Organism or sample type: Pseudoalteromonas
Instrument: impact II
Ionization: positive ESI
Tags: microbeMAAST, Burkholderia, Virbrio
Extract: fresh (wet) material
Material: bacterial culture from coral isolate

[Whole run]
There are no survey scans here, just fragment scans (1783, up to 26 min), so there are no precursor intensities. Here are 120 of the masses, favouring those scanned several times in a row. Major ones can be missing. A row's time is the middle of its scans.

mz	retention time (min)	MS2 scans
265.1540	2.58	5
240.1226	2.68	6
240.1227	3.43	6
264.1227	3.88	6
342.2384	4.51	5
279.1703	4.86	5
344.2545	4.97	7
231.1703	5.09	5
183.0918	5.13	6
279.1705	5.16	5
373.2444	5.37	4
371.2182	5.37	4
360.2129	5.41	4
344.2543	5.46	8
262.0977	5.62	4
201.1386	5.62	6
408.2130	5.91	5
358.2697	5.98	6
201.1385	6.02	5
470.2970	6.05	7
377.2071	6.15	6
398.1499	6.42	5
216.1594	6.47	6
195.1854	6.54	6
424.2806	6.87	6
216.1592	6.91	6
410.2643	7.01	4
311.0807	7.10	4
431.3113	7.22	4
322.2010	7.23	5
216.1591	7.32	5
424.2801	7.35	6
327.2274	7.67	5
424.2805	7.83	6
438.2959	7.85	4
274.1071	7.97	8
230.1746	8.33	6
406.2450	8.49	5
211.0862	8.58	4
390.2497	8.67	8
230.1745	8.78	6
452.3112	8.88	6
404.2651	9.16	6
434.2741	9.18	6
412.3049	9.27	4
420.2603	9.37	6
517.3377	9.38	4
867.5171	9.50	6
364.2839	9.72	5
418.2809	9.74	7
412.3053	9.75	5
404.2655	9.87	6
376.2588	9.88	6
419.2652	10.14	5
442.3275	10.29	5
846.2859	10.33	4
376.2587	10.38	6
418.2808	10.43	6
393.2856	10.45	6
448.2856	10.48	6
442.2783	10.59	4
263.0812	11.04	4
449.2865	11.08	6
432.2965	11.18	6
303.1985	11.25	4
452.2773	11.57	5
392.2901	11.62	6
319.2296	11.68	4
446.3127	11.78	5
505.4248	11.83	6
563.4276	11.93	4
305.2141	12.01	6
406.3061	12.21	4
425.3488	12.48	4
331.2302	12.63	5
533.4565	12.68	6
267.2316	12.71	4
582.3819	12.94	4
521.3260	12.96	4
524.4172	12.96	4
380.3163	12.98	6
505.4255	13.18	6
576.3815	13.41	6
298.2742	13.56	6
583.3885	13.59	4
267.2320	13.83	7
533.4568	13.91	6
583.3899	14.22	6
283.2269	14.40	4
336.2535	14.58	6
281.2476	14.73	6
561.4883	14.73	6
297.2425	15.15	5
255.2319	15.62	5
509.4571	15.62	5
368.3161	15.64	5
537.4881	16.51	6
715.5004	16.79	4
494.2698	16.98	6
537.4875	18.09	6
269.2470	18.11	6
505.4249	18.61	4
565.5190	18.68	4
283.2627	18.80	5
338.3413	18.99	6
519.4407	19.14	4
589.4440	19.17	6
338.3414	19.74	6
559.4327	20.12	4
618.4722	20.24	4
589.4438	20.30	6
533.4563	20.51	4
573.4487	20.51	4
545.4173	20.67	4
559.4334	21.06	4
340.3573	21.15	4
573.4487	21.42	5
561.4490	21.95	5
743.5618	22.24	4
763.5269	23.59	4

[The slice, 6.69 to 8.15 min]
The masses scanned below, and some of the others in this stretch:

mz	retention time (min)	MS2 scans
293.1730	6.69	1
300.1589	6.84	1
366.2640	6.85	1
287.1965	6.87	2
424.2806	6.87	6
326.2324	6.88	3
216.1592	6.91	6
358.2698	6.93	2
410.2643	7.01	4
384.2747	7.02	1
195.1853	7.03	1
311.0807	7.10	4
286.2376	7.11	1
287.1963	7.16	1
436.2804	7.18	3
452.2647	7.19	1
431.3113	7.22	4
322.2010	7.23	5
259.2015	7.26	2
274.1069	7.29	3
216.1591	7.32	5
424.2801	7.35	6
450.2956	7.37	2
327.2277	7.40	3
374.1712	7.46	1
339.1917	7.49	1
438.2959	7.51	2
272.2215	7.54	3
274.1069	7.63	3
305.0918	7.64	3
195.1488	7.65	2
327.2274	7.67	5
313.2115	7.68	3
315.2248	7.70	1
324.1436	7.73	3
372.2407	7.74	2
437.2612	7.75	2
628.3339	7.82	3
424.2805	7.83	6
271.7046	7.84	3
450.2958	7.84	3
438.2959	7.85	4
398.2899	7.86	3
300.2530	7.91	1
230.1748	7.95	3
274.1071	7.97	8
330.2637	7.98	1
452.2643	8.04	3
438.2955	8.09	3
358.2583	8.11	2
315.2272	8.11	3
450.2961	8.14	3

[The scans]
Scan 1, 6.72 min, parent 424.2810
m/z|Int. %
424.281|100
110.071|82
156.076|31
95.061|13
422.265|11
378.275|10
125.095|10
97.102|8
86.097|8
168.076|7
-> C22H38N3O5+; most likely C22H37N3O5 as [M+H]+. No structure assigned. Class: Carboxylic acids and derivatives.
Peak assignments:
- m/z 424.281 precursor
- m/z 378.275 C21H36N3O3+ loss of CH2O2
- m/z 168.076 C7H10N3O2+
- m/z 156.076 C6H10N3O2+
- m/z 125.095 C8H13O+
- m/z 110.071 C5H8N3+
- m/z 97.102 C7H13+
- m/z 95.061 C5H7N2+
- m/z 86.097 C5H12N+
Chance of each structure for C22H37N3O5 [M+H]+:
- O=C(O)CCCCCCCCCCCCCCC(=O)NC(Cc1cnc[nH]1)C(=O)O (in silico) 0.13
- CCCCCCCC(=O)OCCCCCCCC(=O)NC(Cc1cnc[nH]1)C(=O)O (in silico) 0.03
- something else 0.84

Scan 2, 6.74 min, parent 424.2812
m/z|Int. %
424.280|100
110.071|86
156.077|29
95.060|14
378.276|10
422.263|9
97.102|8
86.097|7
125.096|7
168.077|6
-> C22H38N3O5+; most likely C22H37N3O5 as [M+H]+. No structure assigned. Class: Carboxylic acids and derivatives.
Peak assignments:
- m/z 424.280 precursor
- m/z 378.276 C21H36N3O3+ loss of CH2O2
- m/z 168.077 C7H10N3O2+
- m/z 156.077 C6H10N3O2+
- m/z 125.096 C8H13O+
- m/z 110.071 C5H8N3+
- m/z 97.102 C7H13+
- m/z 95.060 C5H7N2+
- m/z 86.097 C5H12N+
Chance of each structure for C22H37N3O5 [M+H]+:
- O=C(O)CCCCCCCCCCCCCCC(=O)NC(Cc1cnc[nH]1)C(=O)O (in silico) 0.13
- CCCCCCCC(=O)OCCCCCCCC(=O)NC(Cc1cnc[nH]1)C(=O)O (in silico) 0.03
- something else 0.84

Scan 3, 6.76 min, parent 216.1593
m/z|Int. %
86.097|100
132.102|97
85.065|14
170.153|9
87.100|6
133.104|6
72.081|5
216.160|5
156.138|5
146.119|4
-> C11H22NO3+; most likely C11H21NO3 as [M+H]+. No structure assigned. Class: Carboxylic acids and derivatives.
Peak assignments:
- m/z 216.160 precursor
- m/z 170.153 C10H20NO+ loss of CH2O2
- m/z 156.138 C9H18NO+ loss of C2H4O2
- m/z 132.102 C6H14NO2+ loss of C5H8O
- m/z 86.097 C5H12N+ loss of C6H10O3
- m/z 85.065 C5H9O+ loss of C6H13NO2
- m/z 72.081 C4H10N+ loss of C7H12O3
Chance of each structure for C11H21NO3 [M+H]+:
- 4-methyl-2-(3-methylbutanoylamino)pentanoic acid, CC(C)CC(=O)NC(CC(C)C)C(=O)O (in silico) 0.05
- 4-methyl-2-(2-methylbutanoylamino)pentanoic acid, CCC(C)C(=O)NC(CC(C)C)C(=O)O 0.05
- something else 0.90

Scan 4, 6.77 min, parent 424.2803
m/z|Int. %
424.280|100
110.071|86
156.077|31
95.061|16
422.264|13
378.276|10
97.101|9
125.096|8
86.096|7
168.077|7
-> C22H38N3O5+; most likely C22H37N3O5 as [M+H]+. No structure assigned. Class: Carboxylic acids and derivatives.
Peak assignments:
- m/z 424.280 precursor
- m/z 378.276 C21H36N3O3+ loss of CH2O2
- m/z 168.077 C7H10N3O2+
- m/z 156.077 C6H10N3O2+
- m/z 125.096 C8H13O+
- m/z 110.071 C5H8N3+
- m/z 97.101 C7H13+
- m/z 95.061 C5H7N2+
- m/z 86.096 C5H12N+
Chance of each structure for C22H37N3O5 [M+H]+:
- O=C(O)CCCCCCCCCCCCCCC(=O)NC(Cc1cnc[nH]1)C(=O)O (in silico) 0.13
- CCCCCCCC(=O)OCCCCCCCC(=O)NC(Cc1cnc[nH]1)C(=O)O (in silico) 0.03
- something else 0.84

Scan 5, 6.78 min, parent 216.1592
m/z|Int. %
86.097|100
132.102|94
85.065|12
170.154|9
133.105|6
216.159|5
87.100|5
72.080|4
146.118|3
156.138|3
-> C11H22NO3+; most likely C11H21NO3 as [M+H]+. No structure assigned. Class: Carboxylic acids and derivatives.
Peak assignments:
- m/z 216.159 precursor
- m/z 170.154 C10H20NO+ loss of CH2O2
- m/z 132.102 C6H14NO2+ loss of C5H8O
- m/z 86.097 C5H12N+ loss of C6H10O3
- m/z 85.065 C5H9O+ loss of C6H13NO2
Chance of each structure for C11H21NO3 [M+H]+:
- 4-methyl-2-(3-methylbutanoylamino)pentanoic acid, CC(C)CC(=O)NC(CC(C)C)C(=O)O (in silico) 0.05
- 4-methyl-2-(2-methylbutanoylamino)pentanoic acid, CCC(C)C(=O)NC(CC(C)C)C(=O)O 0.05
- something else 0.90

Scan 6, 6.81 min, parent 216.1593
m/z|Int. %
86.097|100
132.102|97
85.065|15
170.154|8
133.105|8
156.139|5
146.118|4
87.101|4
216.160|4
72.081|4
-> C11H22NO3+; most likely C11H21NO3 as [M+H]+. No structure assigned. Class: Carboxylic acids and derivatives.
Peak assignments:
- m/z 216.160 precursor
- m/z 170.154 C10H20NO+ loss of CH2O2
- m/z 156.139 C9H18NO+ loss of C2H4O2
- m/z 146.118 C7H16NO2+ loss of C4H6O
- m/z 132.102 C6H14NO2+ loss of C5H8O
- m/z 86.097 C5H12N+ loss of C6H10O3
- m/z 85.065 C5H9O+ loss of C6H13NO2
Chance of each structure for C11H21NO3 [M+H]+:
- 4-methyl-2-(3-methylbutanoylamino)pentanoic acid, CC(C)CC(=O)NC(CC(C)C)C(=O)O (in silico) 0.05
- 4-methyl-2-(2-methylbutanoylamino)pentanoic acid, CCC(C)C(=O)NC(CC(C)C)C(=O)O 0.05
- something else 0.90

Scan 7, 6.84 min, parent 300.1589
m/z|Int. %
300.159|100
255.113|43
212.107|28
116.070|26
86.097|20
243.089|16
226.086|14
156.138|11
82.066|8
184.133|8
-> Composition C18H22NO3+; not identified further.
Peak assignments:
- m/z 300.159 precursor
- m/z 243.089 C14H13NO3+•
- m/z 226.086 C14H12NO2+ loss of C4H10O
- m/z 212.107 C14H14NO+ loss of C4H8O2
- m/z 184.133 C10H18NO2+ loss of C8H4O
- m/z 116.070 C5H10NO2+ loss of C13H12O
- m/z 86.097 C5H12N+
- m/z 82.066 C5H8N+

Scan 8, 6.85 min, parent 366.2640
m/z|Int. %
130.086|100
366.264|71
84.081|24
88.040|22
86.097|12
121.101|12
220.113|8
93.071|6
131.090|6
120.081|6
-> C21H36NO4+; most likely C21H35NO4 as [M+H]+. No structure assigned.
Peak assignments:
- m/z 366.264 precursor
- m/z 130.086 C6H12NO2+
- m/z 121.101 C9H13+
- m/z 120.081 C8H10N+
- m/z 93.071 C7H9+
- m/z 88.040 C3H6NO2+
- m/z 86.097 C5H12N+
- m/z 84.081 C5H10N+

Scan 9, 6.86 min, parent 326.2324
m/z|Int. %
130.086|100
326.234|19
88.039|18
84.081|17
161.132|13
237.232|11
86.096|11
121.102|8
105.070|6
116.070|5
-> Composition C18H32NO4+; not identified further.
Peak assignments:
- m/z 326.234 precursor
- m/z 161.132 C12H17+ loss of C6H15NO4
- m/z 130.086 C6H12NO2+ loss of C12H20O2
- m/z 121.102 C9H13+
- m/z 116.070 C5H10NO2+
- m/z 105.070 C8H9+
- m/z 88.039 C3H6NO2+
- m/z 86.096 C5H12N+
- m/z 84.081 C5H10N+

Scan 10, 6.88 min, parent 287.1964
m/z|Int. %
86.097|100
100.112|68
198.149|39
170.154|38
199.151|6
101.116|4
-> C14H27N2O4+; most likely C14H26N2O4 as [M+H]+. No structure assigned.
Peak assignments:
- m/z 198.149 C11H20NO2+ loss of C3H7NO2
- m/z 170.154 C10H20NO+ loss of C4H7NO3
- m/z 100.112 C6H14N+ loss of C8H13NO4
- m/z 86.097 C5H12N+

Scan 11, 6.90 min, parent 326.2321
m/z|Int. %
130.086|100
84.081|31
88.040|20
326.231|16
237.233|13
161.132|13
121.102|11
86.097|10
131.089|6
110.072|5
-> Composition C18H32NO4+; not identified further.
Peak assignments:
- m/z 326.231 precursor
- m/z 161.132 C12H17+ loss of C6H15NO4
- m/z 130.086 C6H12NO2+ loss of C12H20O2
- m/z 121.102 C9H13+
- m/z 88.040 C3H6NO2+
- m/z 86.097 C5H12N+
- m/z 84.081 C5H10N+

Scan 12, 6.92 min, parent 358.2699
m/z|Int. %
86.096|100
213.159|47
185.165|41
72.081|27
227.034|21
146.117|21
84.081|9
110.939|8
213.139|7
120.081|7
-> C18H36N3O4+; most likely C18H35N3O4 as [M+H]+. No structure assigned. Class: Polypeptides.
Peak assignments:
- m/z 213.159 C11H21N2O2+ loss of C7H15NO2
- m/z 185.165 C10H21N2O+ loss of C8H15NO3
- m/z 146.117 C7H16NO2+
- m/z 120.081 C8H10N+
- m/z 86.096 C5H12N+
- m/z 84.081 C5H10N+
- m/z 72.081 C4H10N+

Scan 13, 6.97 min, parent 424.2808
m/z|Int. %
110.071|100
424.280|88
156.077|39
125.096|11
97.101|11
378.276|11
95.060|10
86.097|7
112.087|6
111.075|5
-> C22H38N3O5+; most likely C22H37N3O5 as [M+H]+. No structure assigned. Class: Carboxylic acids and derivatives.
Peak assignments:
- m/z 424.280 precursor
- m/z 378.276 C21H36N3O3+ loss of CH2O2
- m/z 156.077 C6H10N3O2+
- m/z 125.096 C8H13O+
- m/z 112.087 C5H10N3+
- m/z 110.071 C5H8N3+
- m/z 97.101 C7H13+
- m/z 95.060 C5H7N2+
- m/z 86.097 C5H12N+
Chance of each structure for C22H37N3O5 [M+H]+:
- O=C(O)CCCCCCCCCCCCCCC(=O)NC(Cc1cnc[nH]1)C(=O)O (in silico) 0.13
- CCCCCCCC(=O)OCCCCCCCC(=O)NC(Cc1cnc[nH]1)C(=O)O (in silico) 0.03
- something else 0.84

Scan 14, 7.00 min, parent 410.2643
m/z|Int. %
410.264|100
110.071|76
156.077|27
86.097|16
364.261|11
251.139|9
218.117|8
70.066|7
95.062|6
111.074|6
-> C21H36N3O5+; most likely C21H35N3O5 as [M+H]+. No structure assigned. Class: Carboxylic acids and derivatives.
Peak assignments:
- m/z 410.264 precursor
- m/z 364.261 C20H34N3O3+ loss of CH2O2
- m/z 251.139 C13H19N2O3+ loss of C8H17NO2
- m/z 218.117 C13H16NO2+ loss of C8H20N2O3
- m/z 156.077 C6H10N3O2+
- m/z 110.071 C5H8N3+
- m/z 86.097 C5H12N+
- m/z 70.066 C4H8N+
Chance of each structure for C21H35N3O5 [M+H]+:
- O=C(O)CCCCCCCCCCCCCC(=O)NC(Cc1cnc[nH]1)C(=O)O (in silico) 0.21
- something else 0.79

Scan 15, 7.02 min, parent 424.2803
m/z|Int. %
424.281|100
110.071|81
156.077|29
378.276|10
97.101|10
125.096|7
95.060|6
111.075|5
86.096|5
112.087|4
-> C22H38N3O5+; most likely C22H37N3O5 as [M+H]+. No structure assigned. Class: Carboxylic acids and derivatives.
Peak assignments:
- m/z 424.281 precursor
- m/z 378.276 C21H36N3O3+ loss of CH2O2
- m/z 156.077 C6H10N3O2+
- m/z 125.096 C8H13O+
- m/z 112.087 C5H10N3+
- m/z 110.071 C5H8N3+
- m/z 97.101 C7H13+
- m/z 95.060 C5H7N2+
- m/z 86.096 C5H12N+
Chance of each structure for C22H37N3O5 [M+H]+:
- O=C(O)CCCCCCCCCCCCCCC(=O)NC(Cc1cnc[nH]1)C(=O)O (in silico) 0.13
- CCCCCCCC(=O)OCCCCCCCC(=O)NC(Cc1cnc[nH]1)C(=O)O (in silico) 0.03
- something else 0.84

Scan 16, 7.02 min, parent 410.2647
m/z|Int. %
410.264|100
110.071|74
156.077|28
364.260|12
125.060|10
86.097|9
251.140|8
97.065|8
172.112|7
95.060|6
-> C21H36N3O5+; most likely C21H35N3O5 as [M+H]+. No structure assigned. Class: Carboxylic acids and derivatives.
Peak assignments:
- m/z 410.264 precursor
- m/z 364.260 C20H34N3O3+ loss of CH2O2
- m/z 251.140 C13H19N2O3+ loss of C8H17NO2
- m/z 172.112 C12H14N+
- m/z 156.077 C6H10N3O2+
- m/z 125.060 C7H9O2+
- m/z 110.071 C5H8N3+
- m/z 97.065 C6H9O+
- m/z 95.060 C5H7N2+
- m/z 86.097 C5H12N+
Chance of each structure for C21H35N3O5 [M+H]+:
- O=C(O)CCCCCCCCCCCCCC(=O)NC(Cc1cnc[nH]1)C(=O)O (in silico) 0.21
- something else 0.79

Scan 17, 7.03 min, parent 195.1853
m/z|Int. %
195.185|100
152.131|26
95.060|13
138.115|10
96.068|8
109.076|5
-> Composition C12H23N2+; not identified further. Class: Azoles.
Peak assignments:
- m/z 195.185 precursor
- m/z 109.076 C6H9N2+ loss of C6H14
- m/z 95.060 C5H7N2+ loss of C7H16

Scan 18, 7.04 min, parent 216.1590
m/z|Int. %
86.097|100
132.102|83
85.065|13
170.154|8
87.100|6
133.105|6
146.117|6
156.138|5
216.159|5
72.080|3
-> C11H22NO3+; most likely C11H21NO3 as [M+H]+. No structure assigned. Class: Carboxylic acids and derivatives.
Peak assignments:
- m/z 216.159 precursor
- m/z 170.154 C10H20NO+ loss of CH2O2
- m/z 156.138 C9H18NO+ loss of C2H4O2
- m/z 146.117 C7H16NO2+ loss of C4H6O
- m/z 132.102 C6H14NO2+ loss of C5H8O
- m/z 86.097 C5H12N+ loss of C6H10O3
- m/z 85.065 C5H9O+ loss of C6H13NO2
Chance of each structure for C11H21NO3 [M+H]+:
- 4-methyl-2-(3-methylbutanoylamino)pentanoic acid, CC(C)CC(=O)NC(CC(C)C)C(=O)O (in silico) 0.05
- 4-methyl-2-(2-methylbutanoylamino)pentanoic acid, CCC(C)C(=O)NC(CC(C)C)C(=O)O 0.05
- something else 0.90

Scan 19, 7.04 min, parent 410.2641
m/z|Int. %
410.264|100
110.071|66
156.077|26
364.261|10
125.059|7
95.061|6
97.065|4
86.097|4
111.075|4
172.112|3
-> C21H36N3O5+; most likely C21H35N3O5 as [M+H]+. No structure assigned.
Peak assignments:
- m/z 410.264 precursor
- m/z 364.261 C20H34N3O3+ loss of CH2O2
- m/z 172.112 C12H14N+
- m/z 156.077 C6H10N3O2+
- m/z 125.059 C7H9O2+
- m/z 110.071 C5H8N3+
- m/z 97.065 C6H9O+
- m/z 95.061 C5H7N2+
- m/z 86.097 C5H12N+
Chance of each structure for C21H35N3O5 [M+H]+:
- O=C(O)CCCCCCCCCCCCCC(=O)NC(Cc1cnc[nH]1)C(=O)O (in silico) 0.21
- something else 0.79

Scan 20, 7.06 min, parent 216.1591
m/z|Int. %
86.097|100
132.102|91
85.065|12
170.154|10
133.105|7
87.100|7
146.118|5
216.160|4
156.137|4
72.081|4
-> C11H22NO3+; most likely C11H21NO3 as [M+H]+. No structure assigned. Class: Carboxylic acids and derivatives.
Peak assignments:
- m/z 216.160 precursor
- m/z 170.154 C10H20NO+ loss of CH2O2
- m/z 156.137 C9H18NO+ loss of C2H4O2
- m/z 146.118 C7H16NO2+ loss of C4H6O
- m/z 132.102 C6H14NO2+ loss of C5H8O
- m/z 86.097 C5H12N+ loss of C6H10O3
- m/z 85.065 C5H9O+ loss of C6H13NO2
- m/z 72.081 C4H10N+ loss of C7H12O3
Chance of each structure for C11H21NO3 [M+H]+:
- 4-methyl-2-(3-methylbutanoylamino)pentanoic acid, CC(C)CC(=O)NC(CC(C)C)C(=O)O (in silico) 0.05
- 4-methyl-2-(2-methylbutanoylamino)pentanoic acid, CCC(C)C(=O)NC(CC(C)C)C(=O)O 0.05
- something else 0.90

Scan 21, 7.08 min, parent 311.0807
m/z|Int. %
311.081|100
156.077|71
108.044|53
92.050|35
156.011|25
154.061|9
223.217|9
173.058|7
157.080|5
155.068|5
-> Level 2: Sulfadimethoxine | C12H14N4O4S | [M+H]+ | COc1cc(NS(=O)(=O)c2ccc(N)cc2)nc(OC)n1 The isomer Sulfadoxine (COc1ncnc(NS(=O)(=O)c2ccc(N)cc2)c1OC) fits about as well.
Peak assignments:
- m/z 311.081 precursor
- m/z 156.077 C6H10N3O2+ loss of C6H5NO2S
- m/z 156.011 C6H6NO2S+ loss of C6H9N3O2
- m/z 154.061 C6H8N3O2+ loss of C6H7NO2S
- m/z 108.044 C6H6NO+
- m/z 92.050 C6H6N+

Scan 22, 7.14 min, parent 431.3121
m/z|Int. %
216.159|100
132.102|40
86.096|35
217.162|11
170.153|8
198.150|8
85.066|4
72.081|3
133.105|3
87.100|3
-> Composition C22H43N2O6+; not identified further. Class: Carboxylic acids and derivatives.
Peak assignments:
- m/z 216.159 C11H22NO3+
- m/z 198.150 C11H20NO2+
- m/z 170.153 C10H20NO+
- m/z 132.102 C6H14NO2+
- m/z 86.096 C5H12N+
- m/z 85.066 C5H9O+

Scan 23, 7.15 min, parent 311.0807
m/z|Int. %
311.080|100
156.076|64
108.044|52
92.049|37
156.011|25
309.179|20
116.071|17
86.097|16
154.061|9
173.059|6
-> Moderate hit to Sulfadimethoxine, COc1cc(NS(=O)(=O)c2ccc(N)cc2)nc(OC)n1; C12H14N4O4S as [M+H]+. The formula is firmer than the structure. Could also be Sulfadoxine (COc1ncnc(NS(=O)(=O)c2ccc(N)cc2)c1OC).
Peak assignments:
- m/z 311.080 precursor
- m/z 156.076 C6H10N3O2+ loss of C6H5NO2S
- m/z 156.011 C6H6NO2S+ loss of C6H9N3O2
- m/z 154.061 C6H8N3O2+ loss of C6H7NO2S
- m/z 108.044 C6H6NO+
- m/z 92.049 C6H6N+

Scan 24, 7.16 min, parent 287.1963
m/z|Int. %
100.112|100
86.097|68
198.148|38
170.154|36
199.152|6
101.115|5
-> C14H27N2O4+; most likely C14H26N2O4 as [M+H]+. No structure assigned.
Peak assignments:
- m/z 198.148 C11H20NO2+ loss of C3H7NO2
- m/z 170.154 C10H20NO+ loss of C4H7NO3
- m/z 100.112 C6H14N+ loss of C8H13NO4
- m/z 86.097 C5H12N+

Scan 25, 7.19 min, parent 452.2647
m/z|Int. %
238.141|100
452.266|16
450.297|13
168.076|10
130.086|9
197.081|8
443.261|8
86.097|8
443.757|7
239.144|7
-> Fragments with one fitting formula: 168.076 C7H10N3O2+, 130.086 C6H12NO2+, 86.097 C5H12N+. No confident formula. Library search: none.

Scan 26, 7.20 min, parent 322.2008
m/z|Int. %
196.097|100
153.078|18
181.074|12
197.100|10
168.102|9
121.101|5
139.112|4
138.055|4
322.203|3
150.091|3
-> C18H28NO4+; most likely C18H27NO4 as [M+H]+. No structure assigned.
Peak assignments:
- m/z 322.203 precursor
- m/z 196.097 C10H14NO3+ loss of C8H14O
- m/z 181.074 C9H11NO3+•
- m/z 168.102 C9H14NO2+ loss of C9H14O2
- m/z 153.078 C8H11NO2+•
- m/z 139.112 C9H15O+ loss of C9H13NO3
- m/z 121.101 C9H13+

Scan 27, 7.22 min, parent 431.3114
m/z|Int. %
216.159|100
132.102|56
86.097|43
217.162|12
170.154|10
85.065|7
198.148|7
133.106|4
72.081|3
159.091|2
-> Composition C22H43N2O6+; not identified further. Class: Carboxylic acids and derivatives.
Peak assignments:
- m/z 216.159 C11H22NO3+
- m/z 170.154 C10H20NO+
- m/z 132.102 C6H14NO2+
- m/z 86.097 C5H12N+
- m/z 85.065 C5H9O+

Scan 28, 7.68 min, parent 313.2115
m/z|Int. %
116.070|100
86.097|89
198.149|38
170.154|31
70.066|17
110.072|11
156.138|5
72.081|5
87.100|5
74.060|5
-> C16H29N2O4+; most likely C16H28N2O4 as [M+H]+. No structure assigned.
Peak assignments:
- m/z 198.149 C11H20NO2+ loss of C5H9NO2
- m/z 170.154 C10H20NO+ loss of C6H9NO3
- m/z 156.138 C9H18NO+ loss of C7H11NO3
- m/z 116.070 C5H10NO2+ loss of C11H19NO2
- m/z 86.097 C5H12N+
- m/z 74.060 C3H8NO+
- m/z 72.081 C4H10N+
- m/z 70.066 C4H8N+
Chance of each structure for C16H28N2O4 [M+H]+:
- CCC(C)C(=O)NC(C(=O)N1CCCC1C(=O)O)C(C)CC (in silico) 0.06
- CCC(C)C(=O)NC(CC(C)C)C(=O)N1CCCC1C(=O)O (in silico) 0.05
- something else 0.89

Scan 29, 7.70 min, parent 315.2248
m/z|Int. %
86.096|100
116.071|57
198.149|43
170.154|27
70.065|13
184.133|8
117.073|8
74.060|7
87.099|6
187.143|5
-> Fragments with one fitting formula: 86.096 C5H12N+, 74.060 C3H8NO+, 70.065 C4H8N+. Commonly read as 86.096 (leucine or isoleucine immonium), though other structures fit. No confident formula. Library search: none.

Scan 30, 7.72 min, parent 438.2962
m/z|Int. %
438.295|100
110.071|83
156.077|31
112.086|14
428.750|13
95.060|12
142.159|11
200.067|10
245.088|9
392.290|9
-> C23H40N3O5+; most likely C23H39N3O5 as [M+H]+. No structure assigned. Class: Carboxylic acids and derivatives.
Peak assignments:
- m/z 438.295 precursor
- m/z 392.290 C22H38N3O3+ loss of CH2O2
- m/z 200.067 C7H10N3O4+
- m/z 156.077 C6H10N3O2+
- m/z 142.159 C9H20N+
- m/z 112.086 C5H10N3+
- m/z 110.071 C5H8N3+
- m/z 95.060 C5H7N2+
Chance of each structure for C23H39N3O5 [M+H]+:
- O=C(O)CCCCCCCCCCCCCCCC(=O)NC(Cc1cnc[nH]1)C(=O)O (in silico) 0.12
- CCCCCCCCOC(=O)CCCCCCCC(=O)NC(Cc1cnc[nH]1)C(=O)O (in silico) 0.04
- something else 0.84

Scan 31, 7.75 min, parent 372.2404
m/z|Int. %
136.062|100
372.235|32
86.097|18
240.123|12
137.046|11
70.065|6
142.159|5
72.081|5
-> Fragments with one fitting formula: 142.159 C9H20N+, 137.046 C5H5N4O+, 136.062 C5H6N5+, 86.097 C5H12N+, 70.065 C4H8N+. Commonly read as 136.062 (protonated adenine), 86.097 (leucine or isoleucine immonium), though other structures fit. No confident formula. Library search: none.

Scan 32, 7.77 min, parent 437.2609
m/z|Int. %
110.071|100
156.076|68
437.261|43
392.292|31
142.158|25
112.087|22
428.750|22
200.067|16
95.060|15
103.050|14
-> Fragments with one fitting formula: 156.076 C6H10N3O2+, 142.158 C9H20N+, 112.087 C5H10N3+, 110.071 C5H8N3+, 103.050 C3H7N2O2+, 95.060 C5H7N2+. Commonly read as 110.071 (histidine immonium), though other structures fit. No confident formula. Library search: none.

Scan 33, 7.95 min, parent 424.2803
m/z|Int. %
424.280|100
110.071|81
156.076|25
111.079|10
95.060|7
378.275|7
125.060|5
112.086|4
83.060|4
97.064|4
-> C22H38N3O5+; most likely C22H37N3O5 as [M+H]+. No structure assigned. Class: Carboxylic acids and derivatives.
Peak assignments:
- m/z 424.280 precursor
- m/z 378.275 C21H36N3O3+ loss of CH2O2
- m/z 156.076 C6H10N3O2+
- m/z 125.060 C7H9O2+
- m/z 110.071 C5H8N3+
- m/z 97.064 C6H9O+
- m/z 95.060 C5H7N2+
- m/z 83.060 C4H7N2+
Chance of each structure for C22H37N3O5 [M+H]+:
- O=C(O)CCCCCCCCCCCCCCC(=O)NC(Cc1cnc[nH]1)C(=O)O (in silico) 0.18
- something else 0.82

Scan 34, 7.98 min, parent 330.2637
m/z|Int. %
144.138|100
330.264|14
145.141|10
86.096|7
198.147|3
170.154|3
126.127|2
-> C18H36NO4+; most likely C18H35NO4 as [M+H]+. No structure assigned.
Peak assignments:
- m/z 330.264 precursor
- m/z 144.138 C8H18NO+ loss of C10H18O3
- m/z 86.096 C5H12N+

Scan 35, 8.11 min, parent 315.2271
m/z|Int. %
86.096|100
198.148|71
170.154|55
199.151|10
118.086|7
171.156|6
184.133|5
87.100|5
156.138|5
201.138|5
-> C16H31N2O4+; most likely C16H30N2O4 as [M+H]+. No structure assigned.
Peak assignments:
- m/z 201.138 C13H17N2+
- m/z 198.148 C11H20NO2+ loss of C5H11NO2
- m/z 184.133 C10H18NO2+ loss of C6H13NO2
- m/z 170.154 C10H20NO+ loss of C6H11NO3
- m/z 156.138 C9H18NO+ loss of C7H13NO3
- m/z 118.086 C5H12NO2+ loss of C11H19NO2
- m/z 86.096 C5H12N+

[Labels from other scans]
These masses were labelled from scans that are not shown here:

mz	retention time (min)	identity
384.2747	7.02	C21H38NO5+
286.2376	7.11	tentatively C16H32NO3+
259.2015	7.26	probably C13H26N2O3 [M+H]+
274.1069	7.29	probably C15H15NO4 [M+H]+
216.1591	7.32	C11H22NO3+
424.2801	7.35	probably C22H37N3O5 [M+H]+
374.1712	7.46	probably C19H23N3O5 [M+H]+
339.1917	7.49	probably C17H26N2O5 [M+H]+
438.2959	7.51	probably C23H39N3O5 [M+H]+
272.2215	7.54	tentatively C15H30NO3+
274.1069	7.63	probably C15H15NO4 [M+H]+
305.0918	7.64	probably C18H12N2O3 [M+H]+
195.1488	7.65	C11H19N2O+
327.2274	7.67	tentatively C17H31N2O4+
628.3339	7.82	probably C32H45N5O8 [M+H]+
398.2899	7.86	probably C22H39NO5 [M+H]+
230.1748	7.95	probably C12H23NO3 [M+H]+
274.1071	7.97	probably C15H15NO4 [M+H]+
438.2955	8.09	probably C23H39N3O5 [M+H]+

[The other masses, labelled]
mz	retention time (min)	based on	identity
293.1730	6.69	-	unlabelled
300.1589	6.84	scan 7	C18H22NO3+
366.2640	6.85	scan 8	probably C21H35NO4 [M+H]+
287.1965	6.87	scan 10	probably C14H26N2O4 [M+H]+
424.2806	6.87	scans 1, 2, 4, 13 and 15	probably C22H37N3O5 [M+H]+
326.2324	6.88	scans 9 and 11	C18H32NO4+
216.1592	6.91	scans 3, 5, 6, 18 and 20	probably C11H21NO3 [M+H]+
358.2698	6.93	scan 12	probably C18H35N3O4 [M+H]+
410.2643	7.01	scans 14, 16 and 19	probably C21H35N3O5 [M+H]+
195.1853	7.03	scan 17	C12H23N2+
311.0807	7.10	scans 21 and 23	putatively Sulfadimethoxine or an isomer, C12H14N4O4S [M+H]+, often an added standard
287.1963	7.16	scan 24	probably C14H26N2O4 [M+H]+
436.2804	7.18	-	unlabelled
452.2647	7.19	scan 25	unlabelled
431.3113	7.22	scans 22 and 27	C22H43N2O6+
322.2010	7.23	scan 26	probably C18H27NO4 [M+H]+
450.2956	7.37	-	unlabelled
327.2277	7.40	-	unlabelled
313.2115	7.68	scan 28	probably C16H28N2O4 [M+H]+
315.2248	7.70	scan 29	unlabelled
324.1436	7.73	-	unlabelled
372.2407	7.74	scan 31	unlabelled
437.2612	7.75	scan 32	unlabelled
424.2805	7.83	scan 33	probably C22H37N3O5 [M+H]+
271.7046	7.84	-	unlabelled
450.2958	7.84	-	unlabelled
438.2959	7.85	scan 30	probably C23H39N3O5 [M+H]+
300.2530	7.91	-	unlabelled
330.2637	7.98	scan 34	probably C18H35NO4 [M+H]+
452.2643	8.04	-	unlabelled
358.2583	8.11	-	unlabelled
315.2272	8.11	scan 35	probably C16H30N2O4 [M+H]+
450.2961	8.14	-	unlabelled